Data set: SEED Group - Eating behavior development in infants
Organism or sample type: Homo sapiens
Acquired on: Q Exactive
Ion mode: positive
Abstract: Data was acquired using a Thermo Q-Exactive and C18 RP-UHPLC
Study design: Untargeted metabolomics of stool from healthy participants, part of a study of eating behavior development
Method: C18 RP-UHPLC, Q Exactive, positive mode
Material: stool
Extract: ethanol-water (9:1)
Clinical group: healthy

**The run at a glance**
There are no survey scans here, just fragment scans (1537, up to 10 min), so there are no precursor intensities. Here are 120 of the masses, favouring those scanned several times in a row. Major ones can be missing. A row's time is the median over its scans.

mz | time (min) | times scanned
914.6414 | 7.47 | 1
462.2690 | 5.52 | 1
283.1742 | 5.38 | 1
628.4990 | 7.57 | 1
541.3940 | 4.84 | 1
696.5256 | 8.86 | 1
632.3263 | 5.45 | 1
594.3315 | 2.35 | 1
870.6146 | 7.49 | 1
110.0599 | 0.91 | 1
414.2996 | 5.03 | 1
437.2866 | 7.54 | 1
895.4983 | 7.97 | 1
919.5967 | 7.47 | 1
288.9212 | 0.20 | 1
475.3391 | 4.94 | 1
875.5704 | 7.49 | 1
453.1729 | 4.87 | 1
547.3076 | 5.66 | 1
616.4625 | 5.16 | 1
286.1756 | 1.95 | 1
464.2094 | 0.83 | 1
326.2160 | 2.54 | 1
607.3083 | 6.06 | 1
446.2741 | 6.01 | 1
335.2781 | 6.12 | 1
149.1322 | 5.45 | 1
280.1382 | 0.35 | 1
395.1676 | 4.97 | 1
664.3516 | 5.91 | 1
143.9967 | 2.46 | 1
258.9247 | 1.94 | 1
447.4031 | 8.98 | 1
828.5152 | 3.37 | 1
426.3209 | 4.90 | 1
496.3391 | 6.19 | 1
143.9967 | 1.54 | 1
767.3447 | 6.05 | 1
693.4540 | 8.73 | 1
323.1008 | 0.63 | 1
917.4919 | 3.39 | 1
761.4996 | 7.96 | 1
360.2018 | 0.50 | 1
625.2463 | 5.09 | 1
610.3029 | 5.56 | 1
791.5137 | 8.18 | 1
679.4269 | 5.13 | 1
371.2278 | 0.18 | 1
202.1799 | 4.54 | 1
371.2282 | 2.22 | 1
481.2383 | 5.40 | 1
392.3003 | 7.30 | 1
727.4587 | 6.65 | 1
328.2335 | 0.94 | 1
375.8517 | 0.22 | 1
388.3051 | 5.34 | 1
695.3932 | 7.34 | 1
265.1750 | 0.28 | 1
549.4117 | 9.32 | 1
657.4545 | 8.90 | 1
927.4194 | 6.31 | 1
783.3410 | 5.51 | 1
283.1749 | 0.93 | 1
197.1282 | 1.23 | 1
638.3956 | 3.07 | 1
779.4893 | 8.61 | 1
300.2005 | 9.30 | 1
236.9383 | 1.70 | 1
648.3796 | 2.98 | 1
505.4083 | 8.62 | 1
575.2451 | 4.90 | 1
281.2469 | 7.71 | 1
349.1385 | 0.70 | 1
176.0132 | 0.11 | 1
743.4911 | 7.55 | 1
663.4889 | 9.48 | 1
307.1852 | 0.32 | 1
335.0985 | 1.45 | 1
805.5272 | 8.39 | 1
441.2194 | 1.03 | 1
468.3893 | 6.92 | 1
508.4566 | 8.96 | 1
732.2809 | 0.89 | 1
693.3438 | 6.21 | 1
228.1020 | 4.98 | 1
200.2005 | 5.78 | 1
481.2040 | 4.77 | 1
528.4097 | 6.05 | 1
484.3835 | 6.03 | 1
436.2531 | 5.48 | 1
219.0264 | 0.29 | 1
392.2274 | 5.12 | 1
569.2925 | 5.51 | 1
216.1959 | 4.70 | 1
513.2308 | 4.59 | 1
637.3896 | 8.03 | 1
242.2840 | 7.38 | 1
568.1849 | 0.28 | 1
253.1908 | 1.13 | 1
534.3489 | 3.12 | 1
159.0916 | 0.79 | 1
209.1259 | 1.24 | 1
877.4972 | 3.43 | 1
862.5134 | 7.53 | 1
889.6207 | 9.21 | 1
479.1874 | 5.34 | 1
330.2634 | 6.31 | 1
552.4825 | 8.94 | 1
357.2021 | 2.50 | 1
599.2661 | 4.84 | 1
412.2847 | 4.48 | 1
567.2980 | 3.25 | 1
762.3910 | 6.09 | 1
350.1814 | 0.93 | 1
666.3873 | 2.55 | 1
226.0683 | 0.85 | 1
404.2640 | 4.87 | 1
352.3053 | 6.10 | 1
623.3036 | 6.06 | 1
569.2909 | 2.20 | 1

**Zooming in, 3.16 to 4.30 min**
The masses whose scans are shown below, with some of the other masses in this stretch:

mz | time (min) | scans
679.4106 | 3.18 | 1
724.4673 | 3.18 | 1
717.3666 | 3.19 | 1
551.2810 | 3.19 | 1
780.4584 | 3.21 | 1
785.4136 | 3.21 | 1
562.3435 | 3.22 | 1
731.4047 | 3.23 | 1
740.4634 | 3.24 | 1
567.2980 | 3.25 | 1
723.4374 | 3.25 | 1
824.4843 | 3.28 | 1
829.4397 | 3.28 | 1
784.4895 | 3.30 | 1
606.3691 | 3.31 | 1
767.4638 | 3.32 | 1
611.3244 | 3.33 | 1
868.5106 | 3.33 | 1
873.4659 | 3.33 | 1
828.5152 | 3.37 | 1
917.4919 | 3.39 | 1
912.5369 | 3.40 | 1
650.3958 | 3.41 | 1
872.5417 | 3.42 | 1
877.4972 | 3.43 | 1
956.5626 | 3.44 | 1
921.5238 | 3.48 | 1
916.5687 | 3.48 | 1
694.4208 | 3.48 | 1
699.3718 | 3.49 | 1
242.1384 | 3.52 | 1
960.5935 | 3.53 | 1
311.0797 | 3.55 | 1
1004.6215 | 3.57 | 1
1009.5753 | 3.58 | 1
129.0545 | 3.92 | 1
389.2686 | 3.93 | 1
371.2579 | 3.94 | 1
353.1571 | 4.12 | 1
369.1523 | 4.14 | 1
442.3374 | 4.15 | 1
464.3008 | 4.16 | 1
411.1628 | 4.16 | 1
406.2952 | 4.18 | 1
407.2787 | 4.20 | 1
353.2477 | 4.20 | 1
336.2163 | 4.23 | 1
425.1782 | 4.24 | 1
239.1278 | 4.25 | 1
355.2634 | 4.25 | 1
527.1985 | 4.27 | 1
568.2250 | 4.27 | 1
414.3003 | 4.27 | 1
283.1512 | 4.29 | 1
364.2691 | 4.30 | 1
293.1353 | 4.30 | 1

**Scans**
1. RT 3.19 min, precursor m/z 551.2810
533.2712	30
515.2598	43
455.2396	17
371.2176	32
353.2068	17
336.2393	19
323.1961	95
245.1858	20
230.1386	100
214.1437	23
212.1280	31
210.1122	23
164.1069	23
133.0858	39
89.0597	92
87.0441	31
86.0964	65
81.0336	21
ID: Precursor loses H2O to 533.2712, 2 H2O to 515.2598, C6H12O6 to 371.2176. Ranked ion formulas (unconfirmed): C24H43N2O12+ 0.64. If right, neutral C24H42N2O12, [M+H]+. Assuming C24H43N2O12+: assigned ions: 533.2712 C24H41N2O11+, 515.2598 C24H39N2O10+, 455.2396 C22H35N2O8+, 371.2176 C18H31N2O6+, 353.2068 C18H29N2O5+, 336.2393 C16H34NO6+, 323.1961 C17H27N2O4+, 245.1858 C12H25N2O3+, 230.1386 C11H20NO4+, 214.1437 C11H20NO3+, 212.1280 C11H18NO3+, 210.1122 C11H16NO3+, 164.1069 C10H14NO+, 89.0597 C4H9O2+, 87.0441 C4H7O2+, 86.0964 C5H12N+, 81.0336 C5H5O+.

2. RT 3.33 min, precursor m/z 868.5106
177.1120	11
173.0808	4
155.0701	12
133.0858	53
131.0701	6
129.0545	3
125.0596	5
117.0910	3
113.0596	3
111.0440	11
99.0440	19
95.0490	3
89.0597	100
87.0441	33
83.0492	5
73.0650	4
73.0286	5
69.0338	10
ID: Fragments with one fitting formula: 155.0701 C8H11O3+, 131.0701 C6H11O3+, 125.0596 C7H9O2+, 111.0440 C6H7O2+, 99.0440 C5H7O2+, 89.0597 C4H9O2+, 87.0441 C4H7O2+, 83.0492 C5H7O+, 69.0338 C4H5O+.

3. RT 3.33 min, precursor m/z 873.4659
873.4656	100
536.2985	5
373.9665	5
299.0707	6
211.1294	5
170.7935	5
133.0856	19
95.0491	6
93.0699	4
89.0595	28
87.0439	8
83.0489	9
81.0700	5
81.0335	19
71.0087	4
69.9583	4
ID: Fragments with one fitting formula: 95.0491 C6H7O+, 93.0699 C7H9+, 89.0595 C4H9O2+, 87.0439 C4H7O2+, 83.0489 C5H7O+, 81.0700 C6H9+, 81.0335 C5H5O+.

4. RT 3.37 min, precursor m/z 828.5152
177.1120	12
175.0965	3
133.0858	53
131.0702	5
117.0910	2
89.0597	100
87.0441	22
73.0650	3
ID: Likely OCCOCCOCCOCCOCCOCCOCCOCCOCCOCCOCCOCCOCCOCCOCCOCCOCCOCCO (C36H74O19, [M+NH4]+).
Peak assignments: 87.0441 C4H7O2+; 89.0597 C4H9O2+ (piece *CCOCCO); 131.0702 C6H11O3+; 177.1120 C8H17O4+ (piece *CCOCCOCCOCCO)
Chance of each structure for C36H74O19 [M+NH4]+: OCCOCCOCCOCCOCCOCCOCCOCCOCCOCCOCCOCCOCCOCCOCCOCCOCCOCCO, p=0.70; none of these, p=0.30

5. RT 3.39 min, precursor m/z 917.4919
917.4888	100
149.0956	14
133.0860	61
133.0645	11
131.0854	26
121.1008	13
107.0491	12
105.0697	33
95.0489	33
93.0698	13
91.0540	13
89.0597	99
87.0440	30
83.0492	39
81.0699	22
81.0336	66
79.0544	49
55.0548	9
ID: Fragments with one fitting formula: 131.0854 C10H11+, 121.1008 C9H13+, 107.0491 C7H7O+, 105.0697 C8H9+, 93.0698 C7H9+, 91.0540 C7H7+, 89.0597 C4H9O2+, 87.0440 C4H7O2+, 83.0492 C5H7O+, 81.0699 C6H9+, 81.0336 C5H5O+, 79.0544 C6H7+, 55.0548 C4H7+.

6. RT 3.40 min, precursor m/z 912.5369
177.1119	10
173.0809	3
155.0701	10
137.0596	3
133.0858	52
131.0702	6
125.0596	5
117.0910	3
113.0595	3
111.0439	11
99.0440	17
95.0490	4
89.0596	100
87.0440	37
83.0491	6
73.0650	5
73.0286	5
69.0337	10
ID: Fragments with one fitting formula: 155.0701 C8H11O3+, 131.0702 C6H11O3+, 111.0439 C6H7O2+, 99.0440 C5H7O2+, 89.0596 C4H9O2+, 87.0440 C4H7O2+, 83.0491 C5H7O+, 69.0337 C4H5O+.

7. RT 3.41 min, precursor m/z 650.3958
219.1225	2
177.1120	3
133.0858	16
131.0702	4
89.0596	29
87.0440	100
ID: Likely CC(=O)OCCOCCOCCOCCOCCOCCOCCOCCOCCOCCOCCOCCOCCO (C28H56O15, [M+NH4]+). Class: Carboxylic acids and derivatives.
Peak assignments: 87.0440 C4H7O2+; 89.0596 C4H9O2+; 131.0702 C6H11O3+
Chance of each structure for C28H56O15 [M+NH4]+: CC(=O)OCCOCCOCCOCCOCCOCCOCCOCCOCCOCCOCCOCCOCCO, p=0.75; none of these, p=0.25

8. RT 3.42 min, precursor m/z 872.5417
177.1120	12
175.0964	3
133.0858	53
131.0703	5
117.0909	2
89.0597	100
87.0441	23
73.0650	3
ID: Likely OCCOCCOCCOCCOCCOCCOCCOCCOCCOCCOCCOCCOCCOCCOCCOCCOCCOCCOCCO (C38H78O20, [M+NH4]+).
Peak assignments: 87.0441 C4H7O2+; 89.0597 C4H9O2+ (piece *CCOCCO); 131.0703 C6H11O3+; 177.1120 C8H17O4+ (piece *CCOCCOCCOCCO)
Chance of each structure for C38H78O20 [M+NH4]+: OCCOCCOCCOCCOCCOCCOCCOCCOCCOCCOCCOCCOCCOCCOCCOCCOCCOCCOCCO, p=0.73; none of these, p=0.27

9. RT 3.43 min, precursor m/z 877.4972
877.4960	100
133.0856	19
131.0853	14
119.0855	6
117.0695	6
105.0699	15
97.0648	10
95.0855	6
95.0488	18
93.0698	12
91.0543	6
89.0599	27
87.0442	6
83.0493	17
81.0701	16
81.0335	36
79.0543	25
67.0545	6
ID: Comes out with scan 8, and the two masses fit one molecule, C38H78O20, as [M+NH4]+ there and [M+Na]+ here. Tentatively OCCOCCOCCOCCOCCOCCOCCOCCOCCOCCOCCOCCOCCOCCOCCOCCOCCOCCOCCO (C38H78O20, [M+Na]+). Another ion of the same compound would help confirm this.
Peak assignments: 67.0545 C5H7+; 79.0543 C6H7+; 81.0335 C5H5O+; 81.0701 C6H9+; 83.0493 C5H7O+; 87.0442 C4H7O2+; 89.0599 C4H9O2+; 91.0543 C7H7+; 93.0698 C7H9+; 95.0488 C6H7O+; 95.0855 C7H11+; 97.0648 C6H9O+; 105.0699 C8H9+; 117.0695 C9H9+; 119.0855 C9H11+; 131.0853 C10H11+; 877.4960 C38H78NaO20+ precursor

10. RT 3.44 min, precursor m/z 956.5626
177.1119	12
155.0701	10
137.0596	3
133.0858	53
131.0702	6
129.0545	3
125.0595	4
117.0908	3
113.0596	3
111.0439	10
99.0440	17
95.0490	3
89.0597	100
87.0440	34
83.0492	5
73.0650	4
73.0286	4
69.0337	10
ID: Tentative composition C42H86NO22+.
Peak assignments: 69.0337 C4H5O+; 73.0286 C3H5O2+; 73.0650 C4H9O+; 83.0492 C5H7O+; 87.0440 C4H7O2+; 89.0597 C4H9O2+; 99.0440 C5H7O2+; 111.0439 C6H7O2+; 125.0595 C7H9O2+; 131.0702 C6H11O3+; 155.0701 C8H11O3+; 177.1119 C8H17O4+
Chance of each structure for C42H82O22 [M+NH4]+: OCCOCCOCCOCCOCCOCCOCCOCCOCCOC1COC2C(OCCOCCOCCOCCOCCOCCOCCOCCOCCO)COC12 (in silico), p=0.11; none of these, p=0.89

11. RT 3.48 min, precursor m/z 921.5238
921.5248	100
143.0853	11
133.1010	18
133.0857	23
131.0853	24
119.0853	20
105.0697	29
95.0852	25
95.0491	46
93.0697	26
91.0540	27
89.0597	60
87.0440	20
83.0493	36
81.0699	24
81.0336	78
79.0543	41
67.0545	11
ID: Tentatively OCCOCCOCCOCCOCCOCCOCCOCCOCCOCCOCCOCCOCCOCCOCCOCCOCCOCCOCCOCCO (C40H82O21, [M+Na]+). A better scan would help confirm this.
Peak assignments: 67.0545 C5H7+; 79.0543 C6H7+; 81.0336 C5H5O+; 81.0699 C6H9+; 83.0493 C5H7O+; 87.0440 C4H7O2+; 89.0597 C4H9O2+; 91.0540 C7H7+; 93.0697 C7H9+; 95.0491 C6H7O+; 95.0852 C7H11+; 105.0697 C8H9+; 119.0853 C9H11+; 131.0853 C10H11+; 143.0853 C11H11+; 921.5248 C40H82NaO21+ precursor
Chance of each structure for C40H82O21 [M+Na]+: OCCOCCOCCOCCOCCOCCOCCOCCOCCOCCOCCOCCOCCOCCOCCOCCOCCOCCOCCOCCO, p=0.60; none of these, p=0.40

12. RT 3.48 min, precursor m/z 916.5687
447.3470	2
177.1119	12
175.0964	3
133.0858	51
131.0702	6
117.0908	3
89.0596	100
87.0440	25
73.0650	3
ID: Comes out with scan 11, and the two masses fit one molecule, C40H82O21, as [M+Na]+ there and [M+NH4]+ here. Likely OCCOCCOCCOCCOCCOCCOCCOCCOCCOCCOCCOCCOCCOCCOCCOCCOCCOCCOCCOCCO (C40H82O21, [M+NH4]+). Class: Organooxygen compounds.
Peak assignments: 87.0440 C4H7O2+; 89.0596 C4H9O2+ (piece *CCOCCO); 131.0702 C6H11O3+; 177.1119 C8H17O4+ (piece *CCOCCOCCOCCO)
Chance of each structure for C40H82O21 [M+NH4]+: OCCOCCOCCOCCOCCOCCOCCOCCOCCOCCOCCOCCOCCOCCOCCOCCOCCOCCOCCOCCO, p=0.77; none of these, p=0.23

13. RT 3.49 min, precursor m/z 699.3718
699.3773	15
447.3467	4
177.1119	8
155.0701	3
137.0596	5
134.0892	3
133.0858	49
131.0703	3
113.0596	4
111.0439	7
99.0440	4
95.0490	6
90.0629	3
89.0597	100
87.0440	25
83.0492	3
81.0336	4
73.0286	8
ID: Ranked ion formulas (unconfirmed): C39H55O11+ 0.56; C32H60O14P+ 0.13. If right, neutral C39H54O11, [M+H]+. Assuming C39H55O11+: assigned ions: 137.0596 C8H9O2+, 113.0596 C6H9O2+, 111.0439 C6H7O2+, 99.0440 C5H7O2+, 95.0490 C6H7O+, 87.0440 C4H7O2+, 81.0336 C5H5O+, 73.0286 C3H5O2+.

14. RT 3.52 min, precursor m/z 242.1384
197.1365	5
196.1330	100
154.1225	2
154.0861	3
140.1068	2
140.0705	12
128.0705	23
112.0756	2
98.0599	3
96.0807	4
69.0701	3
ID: Ion C12H20NO4+, likely [M+H]+ of C12H19NO4; structure open. Class: Carboxylic acids and derivatives.
Peak assignments: 128.0705 C6H10NO2+ (loss of C6H10O2); 140.0705 C7H10NO2+ (loss of C5H10O2); 196.1330 C11H18NO2+ (loss of CH2O2)
Chance of each structure for C12H19NO4 [M+H]+: 2-(3-ethyl-4-hydroxy-5-oxo-2H-pyrrol-1-yl)hexanoic acid, CCCCC(C(=O)O)N1CC(CC)=C(O)C1=O, p=0.05; 4-methyl-2-(4-methyl-2,6-dioxopiperidin-1-yl)pentanoic acid, CC(C)CC(C(=O)O)N1C(=O)CC(C)CC1=O, p=0.05; 2-(2,7-dioxoazepan-1-yl)-3-methylpentanoic acid, CCC(C)C(C(=O)O)N1C(=O)CCCCC1=O, p=0.04; CC(=O)C1CCC(=O)N1C(CC(C)C)C(=O)O (in silico), p=0.04; none of these, p=0.82

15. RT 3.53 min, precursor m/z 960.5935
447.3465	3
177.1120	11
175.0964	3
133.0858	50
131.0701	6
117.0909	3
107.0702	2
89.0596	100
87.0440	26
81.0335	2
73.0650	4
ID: Likely OCCOCCOCCOCCOCCOCCOCCOCCOCCOCCOCCOCCOCCOCCOCCOCCOCCOCCOCCOCCOCCO (C42H86O22, [M+NH4]+). Class: Organooxygen compounds.
Peak assignments: 87.0440 C4H7O2+; 89.0596 C4H9O2+ (piece *CCOCCO); 131.0701 C6H11O3+; 177.1120 C8H17O4+ (piece *CCOCCOCCOCCO)
Chance of each structure for C42H86O22 [M+NH4]+: OCCOCCOCCOCCOCCOCCOCCOCCOCCOCCOCCOCCOCCOCCOCCOCCOCCOCCOCCOCCOCCO, p=0.77; none of these, p=0.23

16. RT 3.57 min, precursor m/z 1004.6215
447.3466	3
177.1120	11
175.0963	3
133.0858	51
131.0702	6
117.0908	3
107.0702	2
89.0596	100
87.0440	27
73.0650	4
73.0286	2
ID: Likely OCCOCCOCCOCCOCCOCCOCCOCCOCCOCCOCCOCCOCCOCCOCCOCCOCCOCCOCCOCCOCCOCCO (C44H90O23, [M+NH4]+).
Peak assignments: 87.0440 C4H7O2+; 89.0596 C4H9O2+ (piece *CCOCCO); 131.0702 C6H11O3+; 177.1120 C8H17O4+ (piece *CCOCCOCCOCCO)
Chance of each structure for C44H90O23 [M+NH4]+: OCCOCCOCCOCCOCCOCCOCCOCCOCCOCCOCCOCCOCCOCCOCCOCCOCCOCCOCCOCCOCCOCCO, p=0.75; none of these, p=0.25

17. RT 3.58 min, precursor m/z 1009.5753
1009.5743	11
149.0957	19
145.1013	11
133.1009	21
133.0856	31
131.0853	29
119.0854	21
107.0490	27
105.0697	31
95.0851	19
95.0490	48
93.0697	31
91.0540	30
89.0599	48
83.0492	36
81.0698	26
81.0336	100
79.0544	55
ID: Comes out with scan 16, and together they fit one molecule, C44H90O23, as [M+NH4]+ there and [M+Na]+ here. Likely OCCOCCOCCOCCOCCOCCOCCOCCOCCOCCOCCOCCOCCOCCOCCOCCOCCOCCOCCOCCOCCOCCO (C44H90O23, [M+Na]+). Another ion of the same compound would help confirm this.
Peak assignments: 79.0544 C6H7+; 81.0336 C5H5O+; 81.0698 C6H9+; 83.0492 C5H7O+; 89.0599 C4H9O2+ (piece *CCOCCO); 91.0540 C7H7+; 93.0697 C7H9+; 95.0490 C6H7O+; 95.0851 C7H11+; 105.0697 C8H9+; 107.0490 C7H7O+; 119.0854 C9H11+; 131.0853 C10H11+; 145.1013 C11H13+; 149.0957 C10H13O+; 1009.5743 C44H90NaO23+ precursor

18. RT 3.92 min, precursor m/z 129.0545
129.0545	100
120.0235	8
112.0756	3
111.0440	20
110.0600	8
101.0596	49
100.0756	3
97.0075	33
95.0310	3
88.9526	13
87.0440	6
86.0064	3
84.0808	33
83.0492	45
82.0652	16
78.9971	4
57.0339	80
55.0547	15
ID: Precursor loses H2O to 111.0440, CO to 101.0596, CH2O2 to 83.0492, C2H2O3 to 55.0547. Fragments with one fitting formula: 111.0440 C6H7O2+, 101.0596 C5H9O2+, 87.0440 C4H7O2+, 83.0492 C5H7O+, 57.0339 C3H5O+, 55.0547 C4H7+.

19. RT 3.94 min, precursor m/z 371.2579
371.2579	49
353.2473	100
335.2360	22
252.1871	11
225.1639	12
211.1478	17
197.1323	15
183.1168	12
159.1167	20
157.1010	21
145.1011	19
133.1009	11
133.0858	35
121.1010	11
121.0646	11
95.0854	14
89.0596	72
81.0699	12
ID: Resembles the [M+H-2H2O]+ spectrum of cholic acid (CC(CCC(=O)O)C1CCC2C3C(O)CC4CC(O)CCC4(C)C3CC(O)C12C, m/z 373.2737); the precursor differs by -H2. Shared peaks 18, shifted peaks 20. Ion formula C24H35O3+. The formula is firmer than the structure.
Peak assignments: 81.0699 C6H9+; 95.0854 C7H11+; 121.1010 C9H13+; 145.1011 C11H13+; 157.1010 C12H13+; 159.1167 C12H15+; 183.1168 C14H15+ (loss of C10H20O3); 197.1323 C15H17+ (loss of C9H18O3); 211.1478 C16H19+ (loss of C8H16O3); 225.1639 C17H21+ (loss of C7H14O3); 252.1871 C19H24+•; 335.2360 C24H31O+ (loss of 2 H2O); 353.2473 C24H33O2+ (loss of H2O); 371.2579 C24H35O3+ precursor

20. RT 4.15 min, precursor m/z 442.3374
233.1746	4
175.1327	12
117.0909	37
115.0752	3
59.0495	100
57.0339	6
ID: Likely PPG (7), CC(O)COC(C)COC(C)COC(C)COC(C)COC(C)COC(C)CO (C21H44O8, [M+NH4]+).
Peak assignments: 57.0339 C3H5O+; 59.0495 C3H7O+; 117.0909 C6H13O2+; 175.1327 C9H19O3+
Chance of each structure for C21H44O8 [M+NH4]+: PPG (7), CC(O)COC(C)COC(C)COC(C)COC(C)COC(C)COC(C)CO, p=0.86; CC(O)COCC(C)OCC(C)OCC(C)OCC(C)OCC(C)OCC(C)O, p=0.03; none of these, p=0.11

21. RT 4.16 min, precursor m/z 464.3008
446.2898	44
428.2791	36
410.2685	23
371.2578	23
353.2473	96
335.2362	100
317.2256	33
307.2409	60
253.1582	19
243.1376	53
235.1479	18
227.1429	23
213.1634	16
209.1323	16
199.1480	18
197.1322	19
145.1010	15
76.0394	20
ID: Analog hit: 3-alpha-7-beta-12-keto | CC(CCC(=O)O)C1CCC2C3C(O)CC4CC(O)CCC4(C)C3CC(=O)C12C | [M+H]+ | delta +57.0215 | +C2H3NO. (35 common, 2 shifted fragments) Likely C26H41NO6, observed as [M+H]+. Probably a glycine residue added; the site is not known. The scaffold is a hypothesis.
Peak assignments: 145.1010 C11H13+; 197.1322 C15H17+; 199.1480 C15H19+; 209.1323 C16H17+; 213.1634 C16H21+; 227.1429 C16H19O+; 243.1376 C16H19O2+; 253.1582 C18H21O+; 307.2409 C23H31+; 317.2256 C24H29+; 335.2362 C24H31O+; 353.2473 C24H33O2+; 371.2578 C24H35O3+ (loss of C2H7NO3); 410.2685 C26H36NO3+ (loss of 3 H2O); 428.2791 C26H38NO4+ (loss of 2 H2O); 446.2898 C26H40NO5+ (loss of H2O)

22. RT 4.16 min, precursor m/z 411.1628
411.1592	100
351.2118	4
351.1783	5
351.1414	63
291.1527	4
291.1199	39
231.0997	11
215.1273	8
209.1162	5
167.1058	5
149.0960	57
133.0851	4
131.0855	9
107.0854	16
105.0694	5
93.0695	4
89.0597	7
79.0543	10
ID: Precursor loses C2H4O2 to 351.1414, C6H12O6 to 231.0997. Fragments with one fitting formula: 149.0960 C10H13O+, 131.0855 C10H11+, 107.0854 C8H11+, 105.0694 C8H9+, 93.0695 C7H9+, 89.0597 C4H9O2+, 79.0543 C6H7+. Ranked ion formulas (unconfirmed): C18H28NaO9+ 0.10.

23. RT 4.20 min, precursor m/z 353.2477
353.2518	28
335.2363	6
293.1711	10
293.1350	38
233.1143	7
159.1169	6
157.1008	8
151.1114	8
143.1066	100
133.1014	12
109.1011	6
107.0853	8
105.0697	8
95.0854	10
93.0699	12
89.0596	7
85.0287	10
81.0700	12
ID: Ion C24H33O2+, likely [M+H-2H2O]+ of C24H36O4; structure open. A better scan would help confirm this.
Peak assignments: 81.0700 C6H9+; 85.0287 C4H5O2+; 93.0699 C7H9+; 95.0854 C7H11+; 105.0697 C8H9+; 107.0853 C8H11+; 109.1011 C8H13+; 143.1066 C8H15O2+; 151.1114 C10H15O+; 157.1008 C12H13+ (loss of C12H20O2); 159.1169 C12H15+ (loss of C12H18O2); 335.2363 C24H31O+ (loss of H2O)

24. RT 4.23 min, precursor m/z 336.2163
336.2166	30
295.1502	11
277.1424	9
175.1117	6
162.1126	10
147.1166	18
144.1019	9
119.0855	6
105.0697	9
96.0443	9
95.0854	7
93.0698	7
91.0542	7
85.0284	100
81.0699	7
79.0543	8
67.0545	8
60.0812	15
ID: Tentatively the lipid CAR 12:4 (C19H29NO4, [M+H]+).
Peak assignments: 60.0812 C3H10N+; 67.0545 C5H7+; 79.0543 C6H7+; 81.0699 C6H9+; 85.0284 C4H5O2+; 91.0542 C7H7+; 93.0698 C7H9+; 95.0854 C7H11+; 96.0443 C5H6NO+; 105.0697 C8H9+; 119.0855 C9H11+; 144.1019 C7H14NO2+ (loss of C12H16O2); 147.1166 C11H15+ (loss of C8H15NO4); 162.1126 C7H16NO3+ (loss of C12H14O); 175.1117 C12H15O+ (loss of C7H15NO3); 277.1424 C16H21O4+ (loss of C3H9N); 336.2166 C19H30NO4+ precursor

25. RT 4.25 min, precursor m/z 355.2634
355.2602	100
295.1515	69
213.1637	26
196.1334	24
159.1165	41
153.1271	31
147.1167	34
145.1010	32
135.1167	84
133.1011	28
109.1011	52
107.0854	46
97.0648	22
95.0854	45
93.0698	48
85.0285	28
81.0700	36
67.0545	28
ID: Fragments with one fitting formula: 159.1165 C12H15+, 147.1167 C11H15+, 145.1010 C11H13+, 135.1167 C10H15+, 109.1011 C8H13+, 107.0854 C8H11+, 97.0648 C6H9O+, 95.0854 C7H11+, 93.0698 C7H9+, 85.0285 C4H5O2+, 81.0700 C6H9+, 67.0545 C5H7+.

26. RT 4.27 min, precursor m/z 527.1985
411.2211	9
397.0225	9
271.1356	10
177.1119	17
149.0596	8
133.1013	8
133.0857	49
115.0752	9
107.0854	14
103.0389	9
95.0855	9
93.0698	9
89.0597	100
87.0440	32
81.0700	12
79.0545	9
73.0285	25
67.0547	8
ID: Fragments with one fitting formula: 115.0752 C6H11O2+, 107.0854 C8H11+, 103.0389 C4H7O3+, 95.0855 C7H11+, 93.0698 C7H9+, 89.0597 C4H9O2+, 87.0440 C4H7O2+, 81.0700 C6H9+, 79.0545 C6H7+, 73.0285 C3H5O2+, 67.0547 C5H7+. Ranked ion formulas (unconfirmed): C21H35O15+ 0.42.

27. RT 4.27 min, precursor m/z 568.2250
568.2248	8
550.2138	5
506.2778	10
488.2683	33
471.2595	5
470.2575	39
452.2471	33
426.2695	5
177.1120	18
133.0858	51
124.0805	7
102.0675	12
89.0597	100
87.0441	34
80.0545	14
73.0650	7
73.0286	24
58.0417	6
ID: Precursor loses SO3 to 488.2683. Fragments with one fitting formula: 89.0597 C4H9O2+, 87.0441 C4H7O2+, 73.0650 C4H9O+, 73.0286 C3H5O2+. Ranked ion formulas (unconfirmed): C24H44NO8P2S+ 0.17.

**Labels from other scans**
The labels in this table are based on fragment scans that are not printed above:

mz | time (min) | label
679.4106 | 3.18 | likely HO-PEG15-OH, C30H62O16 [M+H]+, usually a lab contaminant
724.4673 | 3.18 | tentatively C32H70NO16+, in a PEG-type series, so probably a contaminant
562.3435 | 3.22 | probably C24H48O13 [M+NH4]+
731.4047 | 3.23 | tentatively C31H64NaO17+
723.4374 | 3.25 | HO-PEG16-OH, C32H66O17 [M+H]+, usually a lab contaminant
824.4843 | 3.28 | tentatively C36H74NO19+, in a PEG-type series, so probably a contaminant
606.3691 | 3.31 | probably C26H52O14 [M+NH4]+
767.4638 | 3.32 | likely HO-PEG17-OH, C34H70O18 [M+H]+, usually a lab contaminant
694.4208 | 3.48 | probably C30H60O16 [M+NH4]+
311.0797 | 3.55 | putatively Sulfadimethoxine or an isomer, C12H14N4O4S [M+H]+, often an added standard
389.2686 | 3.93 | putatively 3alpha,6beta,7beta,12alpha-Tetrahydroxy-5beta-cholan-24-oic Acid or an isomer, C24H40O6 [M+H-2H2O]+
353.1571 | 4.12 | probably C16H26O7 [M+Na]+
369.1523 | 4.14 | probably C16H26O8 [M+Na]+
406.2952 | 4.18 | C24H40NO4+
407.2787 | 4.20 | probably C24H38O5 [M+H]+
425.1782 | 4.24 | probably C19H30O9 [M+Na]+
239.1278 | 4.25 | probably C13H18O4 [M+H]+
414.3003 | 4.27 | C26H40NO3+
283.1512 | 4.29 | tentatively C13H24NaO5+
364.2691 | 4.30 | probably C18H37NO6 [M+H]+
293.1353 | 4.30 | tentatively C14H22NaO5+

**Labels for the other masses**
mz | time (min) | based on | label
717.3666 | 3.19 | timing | probably [M+K]+ of the molecule that gives 679.4106 (likely HO-PEG15-OH), usually a lab contaminant
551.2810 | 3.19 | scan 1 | unknown
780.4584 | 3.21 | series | probably an ethoxylated polymer, one of a series with steps of C2H4O
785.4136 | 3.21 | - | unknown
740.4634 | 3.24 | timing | probably [M+NH4]+ of the molecule that gives 723.4374 (HO-PEG16-OH), usually a lab contaminant
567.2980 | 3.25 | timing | probably [M+Na]+ of the molecule that gives 562.3435 (C24H48O13)
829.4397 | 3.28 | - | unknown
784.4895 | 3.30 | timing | probably [M+NH4]+ of the molecule that gives 767.4638 (likely HO-PEG17-OH), usually a lab contaminant
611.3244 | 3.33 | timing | probably [M+Na]+ of the molecule that gives 606.3691 (C26H52O14)
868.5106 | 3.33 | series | probably an ethoxylated polymer, one of a series with steps of C2H4O
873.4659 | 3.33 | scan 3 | unknown
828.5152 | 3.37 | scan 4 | likely OCCOCCOCCOCCOCCOCCOCCOCCOCCOCCOCCOCCOCCOCCOCCOCCOCCOCCO, C36H74O19 [M+NH4]+, usually a lab contaminant
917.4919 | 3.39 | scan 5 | unknown
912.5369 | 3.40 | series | probably an ethoxylated polymer, one of a series with steps of C2H4O
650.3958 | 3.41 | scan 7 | likely CC(=O)OCCOCCOCCOCCOCCOCCOCCOCCOCCOCCOCCOCCOCCO, C28H56O15 [M+NH4]+, usually a lab contaminant
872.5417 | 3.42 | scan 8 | likely OCCOCCOCCOCCOCCOCCOCCOCCOCCOCCOCCOCCOCCOCCOCCOCCOCCOCCOCCO, C38H78O20 [M+NH4]+, usually a lab contaminant
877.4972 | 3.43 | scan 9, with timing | probably [M+Na]+ of the molecule that gives 872.5417 (C38H78O20), usually a lab contaminant
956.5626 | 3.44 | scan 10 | tentatively C42H86NO22+, in a PEG-type series, so probably a contaminant
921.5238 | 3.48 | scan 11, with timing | probably [M+Na]+ of the molecule that gives 916.5687 (C40H82O21), usually a lab contaminant
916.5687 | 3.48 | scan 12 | likely OCCOCCOCCOCCOCCOCCOCCOCCOCCOCCOCCOCCOCCOCCOCCOCCOCCOCCOCCOCCO, C40H82O21 [M+NH4]+, usually a lab contaminant
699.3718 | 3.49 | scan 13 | unknown
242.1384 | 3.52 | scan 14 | probably C12H19NO4 [M+H]+
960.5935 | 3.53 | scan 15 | likely OCCOCCOCCOCCOCCOCCOCCOCCOCCOCCOCCOCCOCCOCCOCCOCCOCCOCCOCCOCCOCCO, C42H86O22 [M+NH4]+, usually a lab contaminant
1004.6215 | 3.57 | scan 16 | likely OCCOCCOCCOCCOCCOCCOCCOCCOCCOCCOCCOCCOCCOCCOCCOCCOCCOCCOCCOCCOCCOCCO, C44H90O23 [M+NH4]+, usually a lab contaminant
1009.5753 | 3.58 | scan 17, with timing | probably [M+Na]+ of the molecule that gives 1004.6215 (C44H90O23), usually a lab contaminant
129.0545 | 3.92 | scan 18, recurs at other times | unknown (perhaps background, or a peak's tail)
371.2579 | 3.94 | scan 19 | C24H35O3+
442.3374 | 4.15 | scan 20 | likely PPG (7), C21H44O8 [M+NH4]+, usually a lab contaminant
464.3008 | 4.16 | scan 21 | probably C26H41NO6 [M+H]+
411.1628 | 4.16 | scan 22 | unknown
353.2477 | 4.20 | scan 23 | probably C24H36O4 [M+H-2H2O]+
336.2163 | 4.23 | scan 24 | tentatively CAR 12:4, C19H29NO4 [M+H]+
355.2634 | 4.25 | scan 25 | unknown
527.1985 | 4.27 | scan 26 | unknown
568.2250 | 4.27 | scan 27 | unknown

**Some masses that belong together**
- At 3.18 min, 2 masses probably come from one molecule, likely HO-PEG15-OH (C30H62O16), usually a lab contaminant: 679.4106 [M+H]+ and 717.3666 [M+K]+.
- At 3.22 min, 2 masses probably come from one molecule, C24H48O13: 562.3435 [M+NH4]+ and 567.2980 [M+Na]+.
- At 3.25 min, 2 masses probably come from one molecule, HO-PEG16-OH (C32H66O17), usually a lab contaminant: 723.4374 [M+H]+ and 740.4634 [M+NH4]+.
- At 3.31 min, 2 masses probably come from one molecule, C26H52O14: 606.3691 [M+NH4]+ and 611.3244 [M+Na]+.
- At 3.32 min, 2 masses probably come from one molecule, likely HO-PEG17-OH (C34H70O18), usually a lab contaminant: 767.4638 [M+H]+ and 784.4895 [M+NH4]+.
- At 3.42 min, 2 masses probably come from one molecule, likely OCCOCCOCCOCCOCCOCCOCCOCCOCCOCCOCCOCCOCCOCCOCCOCCOCCOCCOCCO (C38H78O20), usually a lab contaminant: 872.5417 [M+NH4]+ and 877.4972 [M+Na]+.
- At 3.48 min, 2 masses probably come from one molecule, likely OCCOCCOCCOCCOCCOCCOCCOCCOCCOCCOCCOCCOCCOCCOCCOCCOCCOCCOCCOCCO (C40H82O21), usually a lab contaminant: 916.5687 [M+NH4]+ and 921.5238 [M+Na]+.
- At 3.57 min, 2 masses probably come from one molecule, likely OCCOCCOCCOCCOCCOCCOCCOCCOCCOCCOCCOCCOCCOCCOCCOCCOCCOCCOCCOCCOCCOCCO (C44H90O23), usually a lab contaminant: 1004.6215 [M+NH4]+ and 1009.5753 [M+Na]+.